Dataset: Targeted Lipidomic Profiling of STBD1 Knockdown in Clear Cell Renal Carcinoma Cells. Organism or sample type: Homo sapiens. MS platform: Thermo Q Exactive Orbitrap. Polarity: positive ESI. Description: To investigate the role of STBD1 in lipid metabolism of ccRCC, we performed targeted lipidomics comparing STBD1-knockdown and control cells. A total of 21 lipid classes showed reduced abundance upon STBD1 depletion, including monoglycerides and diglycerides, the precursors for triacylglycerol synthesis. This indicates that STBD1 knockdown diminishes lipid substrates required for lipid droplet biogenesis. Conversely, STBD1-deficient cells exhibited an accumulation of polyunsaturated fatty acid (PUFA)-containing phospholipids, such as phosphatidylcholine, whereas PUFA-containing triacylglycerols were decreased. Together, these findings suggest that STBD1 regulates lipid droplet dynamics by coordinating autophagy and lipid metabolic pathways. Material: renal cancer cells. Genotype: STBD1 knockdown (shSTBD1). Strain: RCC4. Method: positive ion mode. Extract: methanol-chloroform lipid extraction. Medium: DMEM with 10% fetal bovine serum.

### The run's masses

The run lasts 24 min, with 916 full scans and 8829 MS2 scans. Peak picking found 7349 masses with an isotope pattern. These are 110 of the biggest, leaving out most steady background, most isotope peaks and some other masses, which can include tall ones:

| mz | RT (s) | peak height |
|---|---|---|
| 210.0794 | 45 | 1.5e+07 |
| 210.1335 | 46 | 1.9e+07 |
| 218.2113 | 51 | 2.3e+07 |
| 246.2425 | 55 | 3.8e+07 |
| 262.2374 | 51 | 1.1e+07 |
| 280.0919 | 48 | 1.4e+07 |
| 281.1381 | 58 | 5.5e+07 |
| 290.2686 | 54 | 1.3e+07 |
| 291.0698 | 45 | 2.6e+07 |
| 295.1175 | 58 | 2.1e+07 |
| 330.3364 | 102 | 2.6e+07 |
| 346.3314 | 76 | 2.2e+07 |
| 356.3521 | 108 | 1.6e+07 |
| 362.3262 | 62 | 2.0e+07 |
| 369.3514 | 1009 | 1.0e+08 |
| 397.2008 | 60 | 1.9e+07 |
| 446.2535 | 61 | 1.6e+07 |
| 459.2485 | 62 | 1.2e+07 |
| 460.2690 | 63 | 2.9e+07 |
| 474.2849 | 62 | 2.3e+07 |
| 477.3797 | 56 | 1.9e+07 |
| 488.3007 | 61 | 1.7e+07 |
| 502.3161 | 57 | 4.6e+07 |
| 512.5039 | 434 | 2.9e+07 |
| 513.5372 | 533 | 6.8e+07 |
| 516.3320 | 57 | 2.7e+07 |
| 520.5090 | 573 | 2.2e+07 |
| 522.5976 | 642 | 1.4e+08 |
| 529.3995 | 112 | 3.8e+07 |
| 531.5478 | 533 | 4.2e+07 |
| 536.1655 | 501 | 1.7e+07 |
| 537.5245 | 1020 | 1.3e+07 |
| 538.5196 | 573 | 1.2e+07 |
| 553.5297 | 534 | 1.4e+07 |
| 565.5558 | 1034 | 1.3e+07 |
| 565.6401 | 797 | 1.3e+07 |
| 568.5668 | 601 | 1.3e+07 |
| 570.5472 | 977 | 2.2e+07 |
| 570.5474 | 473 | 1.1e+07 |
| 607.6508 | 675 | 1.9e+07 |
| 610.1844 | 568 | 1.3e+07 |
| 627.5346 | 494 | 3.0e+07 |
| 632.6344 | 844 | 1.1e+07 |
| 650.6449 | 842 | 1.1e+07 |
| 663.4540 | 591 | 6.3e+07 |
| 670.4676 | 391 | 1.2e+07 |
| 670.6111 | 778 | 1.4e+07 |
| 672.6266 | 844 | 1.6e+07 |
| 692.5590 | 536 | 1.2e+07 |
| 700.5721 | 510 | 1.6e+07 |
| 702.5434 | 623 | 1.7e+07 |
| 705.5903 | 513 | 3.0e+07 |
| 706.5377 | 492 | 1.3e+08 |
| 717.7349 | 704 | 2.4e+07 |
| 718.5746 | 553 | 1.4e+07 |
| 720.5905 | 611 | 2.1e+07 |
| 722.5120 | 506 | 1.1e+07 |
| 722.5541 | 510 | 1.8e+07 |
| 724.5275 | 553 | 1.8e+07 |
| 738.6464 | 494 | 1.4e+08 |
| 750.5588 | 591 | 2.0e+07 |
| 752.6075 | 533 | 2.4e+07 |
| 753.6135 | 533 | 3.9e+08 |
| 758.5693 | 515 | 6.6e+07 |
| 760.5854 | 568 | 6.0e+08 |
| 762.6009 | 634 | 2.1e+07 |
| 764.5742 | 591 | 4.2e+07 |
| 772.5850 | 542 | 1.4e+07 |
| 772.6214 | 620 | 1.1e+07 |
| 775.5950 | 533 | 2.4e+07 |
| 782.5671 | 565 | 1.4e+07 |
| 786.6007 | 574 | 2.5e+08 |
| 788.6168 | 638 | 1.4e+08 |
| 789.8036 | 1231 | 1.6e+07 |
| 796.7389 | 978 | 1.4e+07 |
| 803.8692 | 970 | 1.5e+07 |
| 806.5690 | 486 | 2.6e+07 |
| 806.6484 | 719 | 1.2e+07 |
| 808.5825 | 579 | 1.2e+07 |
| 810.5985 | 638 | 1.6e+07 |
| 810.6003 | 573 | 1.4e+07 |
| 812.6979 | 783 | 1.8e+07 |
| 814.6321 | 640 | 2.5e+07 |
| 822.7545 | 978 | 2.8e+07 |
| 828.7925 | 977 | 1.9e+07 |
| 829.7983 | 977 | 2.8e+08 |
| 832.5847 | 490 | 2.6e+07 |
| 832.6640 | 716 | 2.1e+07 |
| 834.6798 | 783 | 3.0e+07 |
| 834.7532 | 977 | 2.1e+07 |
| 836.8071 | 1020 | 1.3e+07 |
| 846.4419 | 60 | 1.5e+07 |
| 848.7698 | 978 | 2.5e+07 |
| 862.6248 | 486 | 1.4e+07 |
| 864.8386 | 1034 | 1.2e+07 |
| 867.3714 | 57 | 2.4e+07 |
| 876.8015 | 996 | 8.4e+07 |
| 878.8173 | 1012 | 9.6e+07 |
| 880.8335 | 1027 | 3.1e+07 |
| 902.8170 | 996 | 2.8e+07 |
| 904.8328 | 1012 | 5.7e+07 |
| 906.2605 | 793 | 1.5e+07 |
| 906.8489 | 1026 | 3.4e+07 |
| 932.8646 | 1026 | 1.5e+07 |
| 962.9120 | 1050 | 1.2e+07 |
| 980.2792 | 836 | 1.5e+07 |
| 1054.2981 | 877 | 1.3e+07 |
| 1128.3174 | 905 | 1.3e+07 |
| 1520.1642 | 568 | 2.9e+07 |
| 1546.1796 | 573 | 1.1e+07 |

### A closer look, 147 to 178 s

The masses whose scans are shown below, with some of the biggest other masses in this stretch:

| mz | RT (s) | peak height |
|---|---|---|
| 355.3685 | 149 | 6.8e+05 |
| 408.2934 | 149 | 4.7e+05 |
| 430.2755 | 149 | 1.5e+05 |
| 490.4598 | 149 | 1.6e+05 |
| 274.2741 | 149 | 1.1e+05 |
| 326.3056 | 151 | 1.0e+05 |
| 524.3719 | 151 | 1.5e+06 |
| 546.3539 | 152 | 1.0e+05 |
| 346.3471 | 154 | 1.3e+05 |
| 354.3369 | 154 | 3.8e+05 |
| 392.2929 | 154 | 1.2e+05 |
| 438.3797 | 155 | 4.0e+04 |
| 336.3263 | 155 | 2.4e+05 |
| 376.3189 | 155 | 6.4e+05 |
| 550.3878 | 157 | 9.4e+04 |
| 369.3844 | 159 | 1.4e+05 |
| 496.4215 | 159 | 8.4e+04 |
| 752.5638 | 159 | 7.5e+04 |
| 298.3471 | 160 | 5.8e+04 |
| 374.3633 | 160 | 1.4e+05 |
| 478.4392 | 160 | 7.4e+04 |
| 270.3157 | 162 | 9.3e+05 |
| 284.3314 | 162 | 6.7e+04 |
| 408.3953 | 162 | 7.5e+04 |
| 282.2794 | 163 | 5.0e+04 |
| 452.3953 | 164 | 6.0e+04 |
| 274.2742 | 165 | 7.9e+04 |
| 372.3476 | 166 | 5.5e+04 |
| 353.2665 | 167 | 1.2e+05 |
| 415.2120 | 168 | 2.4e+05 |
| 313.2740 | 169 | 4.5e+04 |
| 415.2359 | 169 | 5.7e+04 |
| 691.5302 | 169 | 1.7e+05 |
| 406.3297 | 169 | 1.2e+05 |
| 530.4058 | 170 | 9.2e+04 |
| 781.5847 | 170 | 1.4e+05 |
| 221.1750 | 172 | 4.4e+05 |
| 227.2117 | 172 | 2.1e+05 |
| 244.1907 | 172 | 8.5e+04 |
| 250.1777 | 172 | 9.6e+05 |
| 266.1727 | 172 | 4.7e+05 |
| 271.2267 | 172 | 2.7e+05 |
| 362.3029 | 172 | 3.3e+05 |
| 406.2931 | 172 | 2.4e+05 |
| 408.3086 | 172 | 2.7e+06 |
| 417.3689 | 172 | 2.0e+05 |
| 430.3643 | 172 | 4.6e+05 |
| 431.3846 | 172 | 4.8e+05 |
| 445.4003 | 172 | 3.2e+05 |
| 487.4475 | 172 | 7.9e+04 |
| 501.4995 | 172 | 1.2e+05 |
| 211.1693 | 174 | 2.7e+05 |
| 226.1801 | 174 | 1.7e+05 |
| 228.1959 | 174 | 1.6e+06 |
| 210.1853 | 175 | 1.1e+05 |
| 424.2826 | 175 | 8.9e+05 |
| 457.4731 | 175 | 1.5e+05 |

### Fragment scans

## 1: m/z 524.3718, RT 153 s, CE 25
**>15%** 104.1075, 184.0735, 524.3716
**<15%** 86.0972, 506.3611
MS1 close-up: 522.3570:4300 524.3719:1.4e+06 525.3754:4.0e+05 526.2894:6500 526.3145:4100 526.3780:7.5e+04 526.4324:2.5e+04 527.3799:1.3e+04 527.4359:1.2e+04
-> [M+H]+ of LPC 18:0, C26H54NO7P (rule-based lipid annotation).
Peak formulas, by exact mass:
  86.0972 = C5H12N+
  104.1075 = C5H14NO+
  184.0735 = C5H15NO4P+
  524.3716 = precursor

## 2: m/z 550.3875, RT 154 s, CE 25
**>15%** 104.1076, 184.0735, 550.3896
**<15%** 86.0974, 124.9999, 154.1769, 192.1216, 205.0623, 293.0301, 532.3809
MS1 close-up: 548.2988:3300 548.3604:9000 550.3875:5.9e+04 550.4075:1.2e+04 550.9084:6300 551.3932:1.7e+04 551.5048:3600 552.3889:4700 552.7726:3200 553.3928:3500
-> [M+H]+ of LPC 20:1, C28H56NO7P (rule-based lipid annotation). The chain is known only by its carbons and double bonds.
Peak formulas, by exact mass:
  86.0974 = C5H12N+
  104.1076 = C5H14NO+
  124.9999 = C2H6O4P+
  184.0735 = C5H15NO4P+
  550.3896 = precursor

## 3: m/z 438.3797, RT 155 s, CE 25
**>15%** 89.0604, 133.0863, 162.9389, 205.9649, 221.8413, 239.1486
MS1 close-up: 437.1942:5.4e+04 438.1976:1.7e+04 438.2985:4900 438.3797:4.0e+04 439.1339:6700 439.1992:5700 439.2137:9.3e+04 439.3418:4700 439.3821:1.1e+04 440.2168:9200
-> Best ion formula, uncertain: C23H52NO6+. A better scan would help confirm this.

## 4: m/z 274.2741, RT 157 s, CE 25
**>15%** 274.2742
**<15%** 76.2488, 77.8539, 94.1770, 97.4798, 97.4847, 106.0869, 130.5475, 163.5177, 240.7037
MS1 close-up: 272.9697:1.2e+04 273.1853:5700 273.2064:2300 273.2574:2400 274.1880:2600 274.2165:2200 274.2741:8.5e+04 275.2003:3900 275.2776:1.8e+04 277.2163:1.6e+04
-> Composition C16H36NO2+; not identified further. A better scan would help confirm this.

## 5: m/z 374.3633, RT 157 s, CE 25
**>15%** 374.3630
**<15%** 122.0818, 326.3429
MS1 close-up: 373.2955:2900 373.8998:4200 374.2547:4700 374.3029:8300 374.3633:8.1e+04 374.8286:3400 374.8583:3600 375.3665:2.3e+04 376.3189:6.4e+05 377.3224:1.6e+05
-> Best ion formula, uncertain: C22H48NO3+. Estimated probability 0.75.
Peak formulas, by exact mass:
  122.0818 = C4H12NO3+
  326.3429 = C21H44NO+
  374.3630 = precursor

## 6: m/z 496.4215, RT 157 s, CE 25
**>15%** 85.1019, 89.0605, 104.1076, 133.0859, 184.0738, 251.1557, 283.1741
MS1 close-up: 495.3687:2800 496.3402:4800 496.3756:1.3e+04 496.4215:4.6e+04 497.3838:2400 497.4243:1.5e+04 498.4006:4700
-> Composition C26H58NO7+; not identified further. Estimated probability 0.97. Class: Organooxygen compounds. A better scan would help confirm this.
Peak formulas, by exact mass:
  85.1019 = C6H13+

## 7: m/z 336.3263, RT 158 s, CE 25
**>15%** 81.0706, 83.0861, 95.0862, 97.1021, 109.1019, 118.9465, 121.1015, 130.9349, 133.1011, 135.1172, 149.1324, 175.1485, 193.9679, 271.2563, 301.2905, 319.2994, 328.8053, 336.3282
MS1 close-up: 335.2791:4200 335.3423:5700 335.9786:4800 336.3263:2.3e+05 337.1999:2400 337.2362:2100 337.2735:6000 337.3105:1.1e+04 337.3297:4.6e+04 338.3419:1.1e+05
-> Composition C22H42NO+; not identified further. Estimated probability 0.99.
Peak formulas, by exact mass:
  81.0706 = C6H9+
  83.0861 = C6H11+
  95.0862 = C7H11+
  97.1021 = C7H13+
  109.1019 = C8H13+
  121.1015 = C9H13+
  133.1011 = C10H13+
  135.1172 = C10H15+
  149.1324 = C11H17+
  175.1485 = C13H19+
  301.2905 = C22H37+
  336.3282 = precursor

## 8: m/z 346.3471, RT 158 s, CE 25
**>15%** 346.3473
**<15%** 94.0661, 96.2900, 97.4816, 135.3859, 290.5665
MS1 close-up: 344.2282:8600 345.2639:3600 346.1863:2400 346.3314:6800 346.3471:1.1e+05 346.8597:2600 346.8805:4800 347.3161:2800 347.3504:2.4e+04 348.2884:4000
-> Best ion formula, uncertain: C24H44N+. A better scan would help confirm this.

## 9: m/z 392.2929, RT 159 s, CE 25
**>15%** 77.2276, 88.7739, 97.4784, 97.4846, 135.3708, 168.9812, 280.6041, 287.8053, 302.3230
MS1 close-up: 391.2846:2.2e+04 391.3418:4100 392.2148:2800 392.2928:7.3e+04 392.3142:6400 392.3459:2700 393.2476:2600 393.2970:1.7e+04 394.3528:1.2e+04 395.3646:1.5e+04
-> Composition C22H43KNO2+; not identified further. Another ion of the same compound would help confirm this. Some main peaks are unassigned, so the spectrum may be mixed.

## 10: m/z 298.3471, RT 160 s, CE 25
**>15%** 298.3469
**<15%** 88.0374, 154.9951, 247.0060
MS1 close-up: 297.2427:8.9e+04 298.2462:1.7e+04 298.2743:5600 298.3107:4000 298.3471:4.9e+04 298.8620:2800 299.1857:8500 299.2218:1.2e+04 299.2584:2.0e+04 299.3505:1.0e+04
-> Best ion formula, uncertain: C20H44N+.

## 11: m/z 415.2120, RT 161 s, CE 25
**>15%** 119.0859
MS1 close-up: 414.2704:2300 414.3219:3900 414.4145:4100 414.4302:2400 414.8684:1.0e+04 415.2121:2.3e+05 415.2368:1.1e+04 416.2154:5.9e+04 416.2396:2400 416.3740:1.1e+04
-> Best ion formula, uncertain: C24H31O6+. Estimated probability 0.71.
Possible structures for C24H32O7 [M+H-H2O]+ (probability):
  Schizandrin, COc1cc2c(c(OC)c1OC)-c1c(cc(OC)c(OC)c1OC)CC(C)(O)C(C)C2, p=0.27
  other, p=0.73
Peak formulas, by exact mass:
  119.0859 = C9H11+

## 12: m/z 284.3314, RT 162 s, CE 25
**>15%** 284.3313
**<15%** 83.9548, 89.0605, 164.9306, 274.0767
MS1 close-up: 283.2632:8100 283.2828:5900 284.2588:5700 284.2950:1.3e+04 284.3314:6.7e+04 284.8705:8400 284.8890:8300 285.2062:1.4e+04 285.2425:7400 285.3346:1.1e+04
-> Best ion formula, uncertain: C19H42N+.

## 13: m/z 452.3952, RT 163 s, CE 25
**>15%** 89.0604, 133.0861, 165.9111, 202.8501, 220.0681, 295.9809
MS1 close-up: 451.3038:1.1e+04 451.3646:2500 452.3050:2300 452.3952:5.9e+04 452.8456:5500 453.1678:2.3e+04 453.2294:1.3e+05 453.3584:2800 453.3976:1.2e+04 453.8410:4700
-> Tentatively CCCCCCCCCCCCCCOCCOCCOCCOCCOCCO or a related isomer (C24H50O6, [M+NH4]+). A better scan would help confirm this. Estimated probability 0.59.

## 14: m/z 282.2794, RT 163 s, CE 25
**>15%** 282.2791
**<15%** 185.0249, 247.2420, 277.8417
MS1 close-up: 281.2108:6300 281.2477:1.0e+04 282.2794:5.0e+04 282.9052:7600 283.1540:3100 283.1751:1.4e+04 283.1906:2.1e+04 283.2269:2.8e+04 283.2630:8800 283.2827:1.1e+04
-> Best ion formula, uncertain: C18H36NO+.

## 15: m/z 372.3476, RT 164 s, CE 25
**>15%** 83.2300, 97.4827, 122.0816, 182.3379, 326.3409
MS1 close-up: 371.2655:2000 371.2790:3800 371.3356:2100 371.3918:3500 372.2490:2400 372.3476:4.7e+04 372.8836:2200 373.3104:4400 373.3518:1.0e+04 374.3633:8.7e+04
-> Composition C22H46NO3+; not identified further. A better scan would help confirm this.

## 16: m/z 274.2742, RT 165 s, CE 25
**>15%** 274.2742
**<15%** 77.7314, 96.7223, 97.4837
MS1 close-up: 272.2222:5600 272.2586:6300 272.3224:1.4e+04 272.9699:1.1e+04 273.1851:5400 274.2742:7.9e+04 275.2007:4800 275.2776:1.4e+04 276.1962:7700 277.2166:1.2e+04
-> Composition C16H36NO2+; not identified further. A better scan would help confirm this.

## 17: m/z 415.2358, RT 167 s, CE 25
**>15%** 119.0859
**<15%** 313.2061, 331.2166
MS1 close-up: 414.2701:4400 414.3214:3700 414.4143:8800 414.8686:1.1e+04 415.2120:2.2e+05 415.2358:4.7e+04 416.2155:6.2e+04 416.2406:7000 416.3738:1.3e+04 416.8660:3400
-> Formula candidates: C20H36N2O5P+, score 0.13. Fragments with one fitting formula: 119.0859 C9H11+. The spectrum may be mixed.

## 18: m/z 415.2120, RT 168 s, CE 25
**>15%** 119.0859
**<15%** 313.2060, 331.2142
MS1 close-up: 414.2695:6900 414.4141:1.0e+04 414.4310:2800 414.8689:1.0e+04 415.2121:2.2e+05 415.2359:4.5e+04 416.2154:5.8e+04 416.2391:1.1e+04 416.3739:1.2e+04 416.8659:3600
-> Best ion formula, uncertain: C24H31O6+. Estimated probability 0.79.
Possible structures (probability):
  CCc1ccc(C2OC3COC(c4ccc(CC)cc4)OC3C(C(O)CO)O2)cc1 as [M+H]+, p=0.16
  Dimethyldibenzylidene sorbitol, Cc1ccc(C2OC3COC(c4ccc(C)c(C)c4)OC3C(C(O)CO)O2)cc1C as [M+H]+, p=0.10
  Schizandrin, COc1cc2c(c(OC)c1OC)-c1c(cc(OC)c(OC)c1OC)CC(C)(O)C(C)C2 as [M+H-H2O]+, p=0.07
  other, p=0.67
Peak formulas, by exact mass:
  119.0859 = C9H11+

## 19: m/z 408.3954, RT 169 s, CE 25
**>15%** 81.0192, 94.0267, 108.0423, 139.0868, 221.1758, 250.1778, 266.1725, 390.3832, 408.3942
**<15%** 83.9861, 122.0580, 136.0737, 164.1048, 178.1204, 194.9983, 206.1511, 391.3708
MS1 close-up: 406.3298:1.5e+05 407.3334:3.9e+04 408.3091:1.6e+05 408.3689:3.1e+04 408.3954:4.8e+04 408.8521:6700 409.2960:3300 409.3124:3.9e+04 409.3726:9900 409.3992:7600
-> Composition C25H50N3O+; not identified further. A better scan would help confirm this. Some main peaks are unassigned, so the spectrum may be mixed. The spectrum may be mixed.

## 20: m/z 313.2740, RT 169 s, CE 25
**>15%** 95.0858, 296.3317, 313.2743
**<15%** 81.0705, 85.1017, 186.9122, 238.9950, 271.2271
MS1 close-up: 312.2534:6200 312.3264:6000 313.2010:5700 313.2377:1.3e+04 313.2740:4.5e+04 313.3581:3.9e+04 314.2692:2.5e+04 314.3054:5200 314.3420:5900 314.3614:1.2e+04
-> Best ion formula, uncertain: C19H37O3+. The spectrum may be mixed.

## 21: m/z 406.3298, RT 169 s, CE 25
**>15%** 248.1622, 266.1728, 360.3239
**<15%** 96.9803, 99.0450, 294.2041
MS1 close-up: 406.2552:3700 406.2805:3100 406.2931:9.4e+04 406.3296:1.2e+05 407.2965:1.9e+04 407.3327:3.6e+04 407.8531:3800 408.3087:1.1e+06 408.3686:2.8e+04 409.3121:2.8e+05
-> Best ion formula, uncertain: C23H45NNaO3+.

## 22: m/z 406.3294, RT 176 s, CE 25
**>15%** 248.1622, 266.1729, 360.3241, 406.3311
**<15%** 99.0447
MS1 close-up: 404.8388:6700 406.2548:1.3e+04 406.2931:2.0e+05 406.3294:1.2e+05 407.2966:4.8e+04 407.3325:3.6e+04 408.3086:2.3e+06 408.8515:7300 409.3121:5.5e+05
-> Best ion formula, uncertain: C23H45NNaO3+. The spectrum may be mixed.

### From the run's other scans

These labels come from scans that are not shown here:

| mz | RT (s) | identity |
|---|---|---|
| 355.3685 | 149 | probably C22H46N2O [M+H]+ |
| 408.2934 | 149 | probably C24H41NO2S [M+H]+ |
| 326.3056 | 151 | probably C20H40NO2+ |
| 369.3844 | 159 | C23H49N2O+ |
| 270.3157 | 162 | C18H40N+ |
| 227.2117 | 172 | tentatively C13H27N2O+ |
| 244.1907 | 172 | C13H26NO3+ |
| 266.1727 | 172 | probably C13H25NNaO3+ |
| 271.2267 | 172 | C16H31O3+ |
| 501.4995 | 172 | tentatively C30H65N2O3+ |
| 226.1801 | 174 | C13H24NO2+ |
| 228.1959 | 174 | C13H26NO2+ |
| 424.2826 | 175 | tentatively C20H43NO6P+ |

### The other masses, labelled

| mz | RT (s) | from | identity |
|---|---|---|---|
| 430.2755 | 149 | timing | probably [M+Na]+ of the molecule that gives 408.2934 (C24H41NO2S) |
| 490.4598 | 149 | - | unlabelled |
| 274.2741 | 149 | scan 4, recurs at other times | probably C16H36NO2+ (perhaps background, or a peak's tail) |
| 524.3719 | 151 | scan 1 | LPC 18:0, C26H54NO7P [M+H]+ |
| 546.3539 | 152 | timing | probably [M+Na]+ of the molecule that gives 524.3719 (LPC 18:0) |
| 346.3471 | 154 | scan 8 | tentatively C24H44N+ |
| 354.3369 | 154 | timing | probably [M+H]+ of the molecule that gives 392.2929 (C22H43NO2) |
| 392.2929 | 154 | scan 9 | probably C22H43KNO2+ (the spectrum may be mixed), which with 354.3369 and 376.3189 fits [M+K]+ of C22H43NO2 |
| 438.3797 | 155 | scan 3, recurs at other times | tentatively C23H52NO6+ (perhaps background, or a peak's tail) |
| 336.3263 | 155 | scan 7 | C22H42NO+ |
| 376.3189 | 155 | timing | probably [M+Na]+ of the molecule that gives 392.2929 (C22H43NO2) |
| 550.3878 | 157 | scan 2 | LPC 20:1, C28H56NO7P [M+H]+ |
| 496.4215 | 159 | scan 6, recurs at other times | probably C26H58NO7+ (perhaps background, or a peak's tail) |
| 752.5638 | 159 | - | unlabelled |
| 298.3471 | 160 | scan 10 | tentatively C20H44N+ |
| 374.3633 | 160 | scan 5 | tentatively C22H48NO3+ |
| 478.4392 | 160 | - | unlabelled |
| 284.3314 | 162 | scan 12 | tentatively C19H42N+ |
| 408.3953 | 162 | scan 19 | probably C25H50N3O+ (the spectrum may be mixed) |
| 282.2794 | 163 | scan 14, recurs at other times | tentatively C18H36NO+ (perhaps background, or a peak's tail) |
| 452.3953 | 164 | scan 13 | tentatively CCCCCCCCCCCCCCOCCOCCOCCOCCOCCO or an isomer, C24H50O6 [M+NH4]+, usually a lab contaminant |
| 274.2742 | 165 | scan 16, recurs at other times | probably C16H36NO2+ (perhaps background, or a peak's tail) |
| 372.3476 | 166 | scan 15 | probably C22H46NO3+ |
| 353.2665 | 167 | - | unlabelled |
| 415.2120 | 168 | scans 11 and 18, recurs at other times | tentatively C24H31O6+ (perhaps background, or a peak's tail) |
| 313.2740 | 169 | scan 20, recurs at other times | tentatively C19H37O3+ (the spectrum may be mixed) (perhaps background, or a peak's tail) |
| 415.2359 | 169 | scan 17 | unlabelled |
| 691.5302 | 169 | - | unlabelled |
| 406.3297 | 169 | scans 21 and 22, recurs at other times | tentatively C23H45NNaO3+ (perhaps background, or a peak's tail) |
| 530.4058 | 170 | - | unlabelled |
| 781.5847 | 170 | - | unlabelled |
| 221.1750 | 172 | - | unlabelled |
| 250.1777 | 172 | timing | probably [M+Na]+ of the molecule that gives 228.1959 (C13H25NO2) |
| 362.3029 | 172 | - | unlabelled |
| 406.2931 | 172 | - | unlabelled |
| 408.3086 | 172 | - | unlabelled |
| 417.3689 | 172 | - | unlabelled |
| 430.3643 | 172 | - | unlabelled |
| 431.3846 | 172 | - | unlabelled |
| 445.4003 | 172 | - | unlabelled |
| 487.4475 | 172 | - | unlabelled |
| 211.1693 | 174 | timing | probably [M+H-NH3]+ of the molecule that gives 228.1959 (C13H25NO2) |
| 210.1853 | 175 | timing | probably [M+H-H2O]+ of the molecule that gives 228.1959 (C13H25NO2) |
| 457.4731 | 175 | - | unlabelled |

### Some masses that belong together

- At 149 s, 2 masses probably come from one molecule, C24H41NO2S: 408.2934 [M+H]+ and 430.2755 [M+Na]+.
- At 151 s, 2 masses probably come from one molecule, LPC 18:0 (C26H54NO7P): 524.3719 [M+H]+ and 546.3539 [M+Na]+.
- At 154 s, 3 masses probably come from one molecule, C22H43NO2: 392.2929 [M+K]+, 354.3369 [M+H]+ and 376.3189 [M+Na]+.
- At 174 s, 4 masses probably come from one molecule, C13H25NO2: 228.1959 [M+H]+, 250.1777 [M+Na]+, 210.1853 [M+H-H2O]+ and 211.1693 [M+H-NH3]+.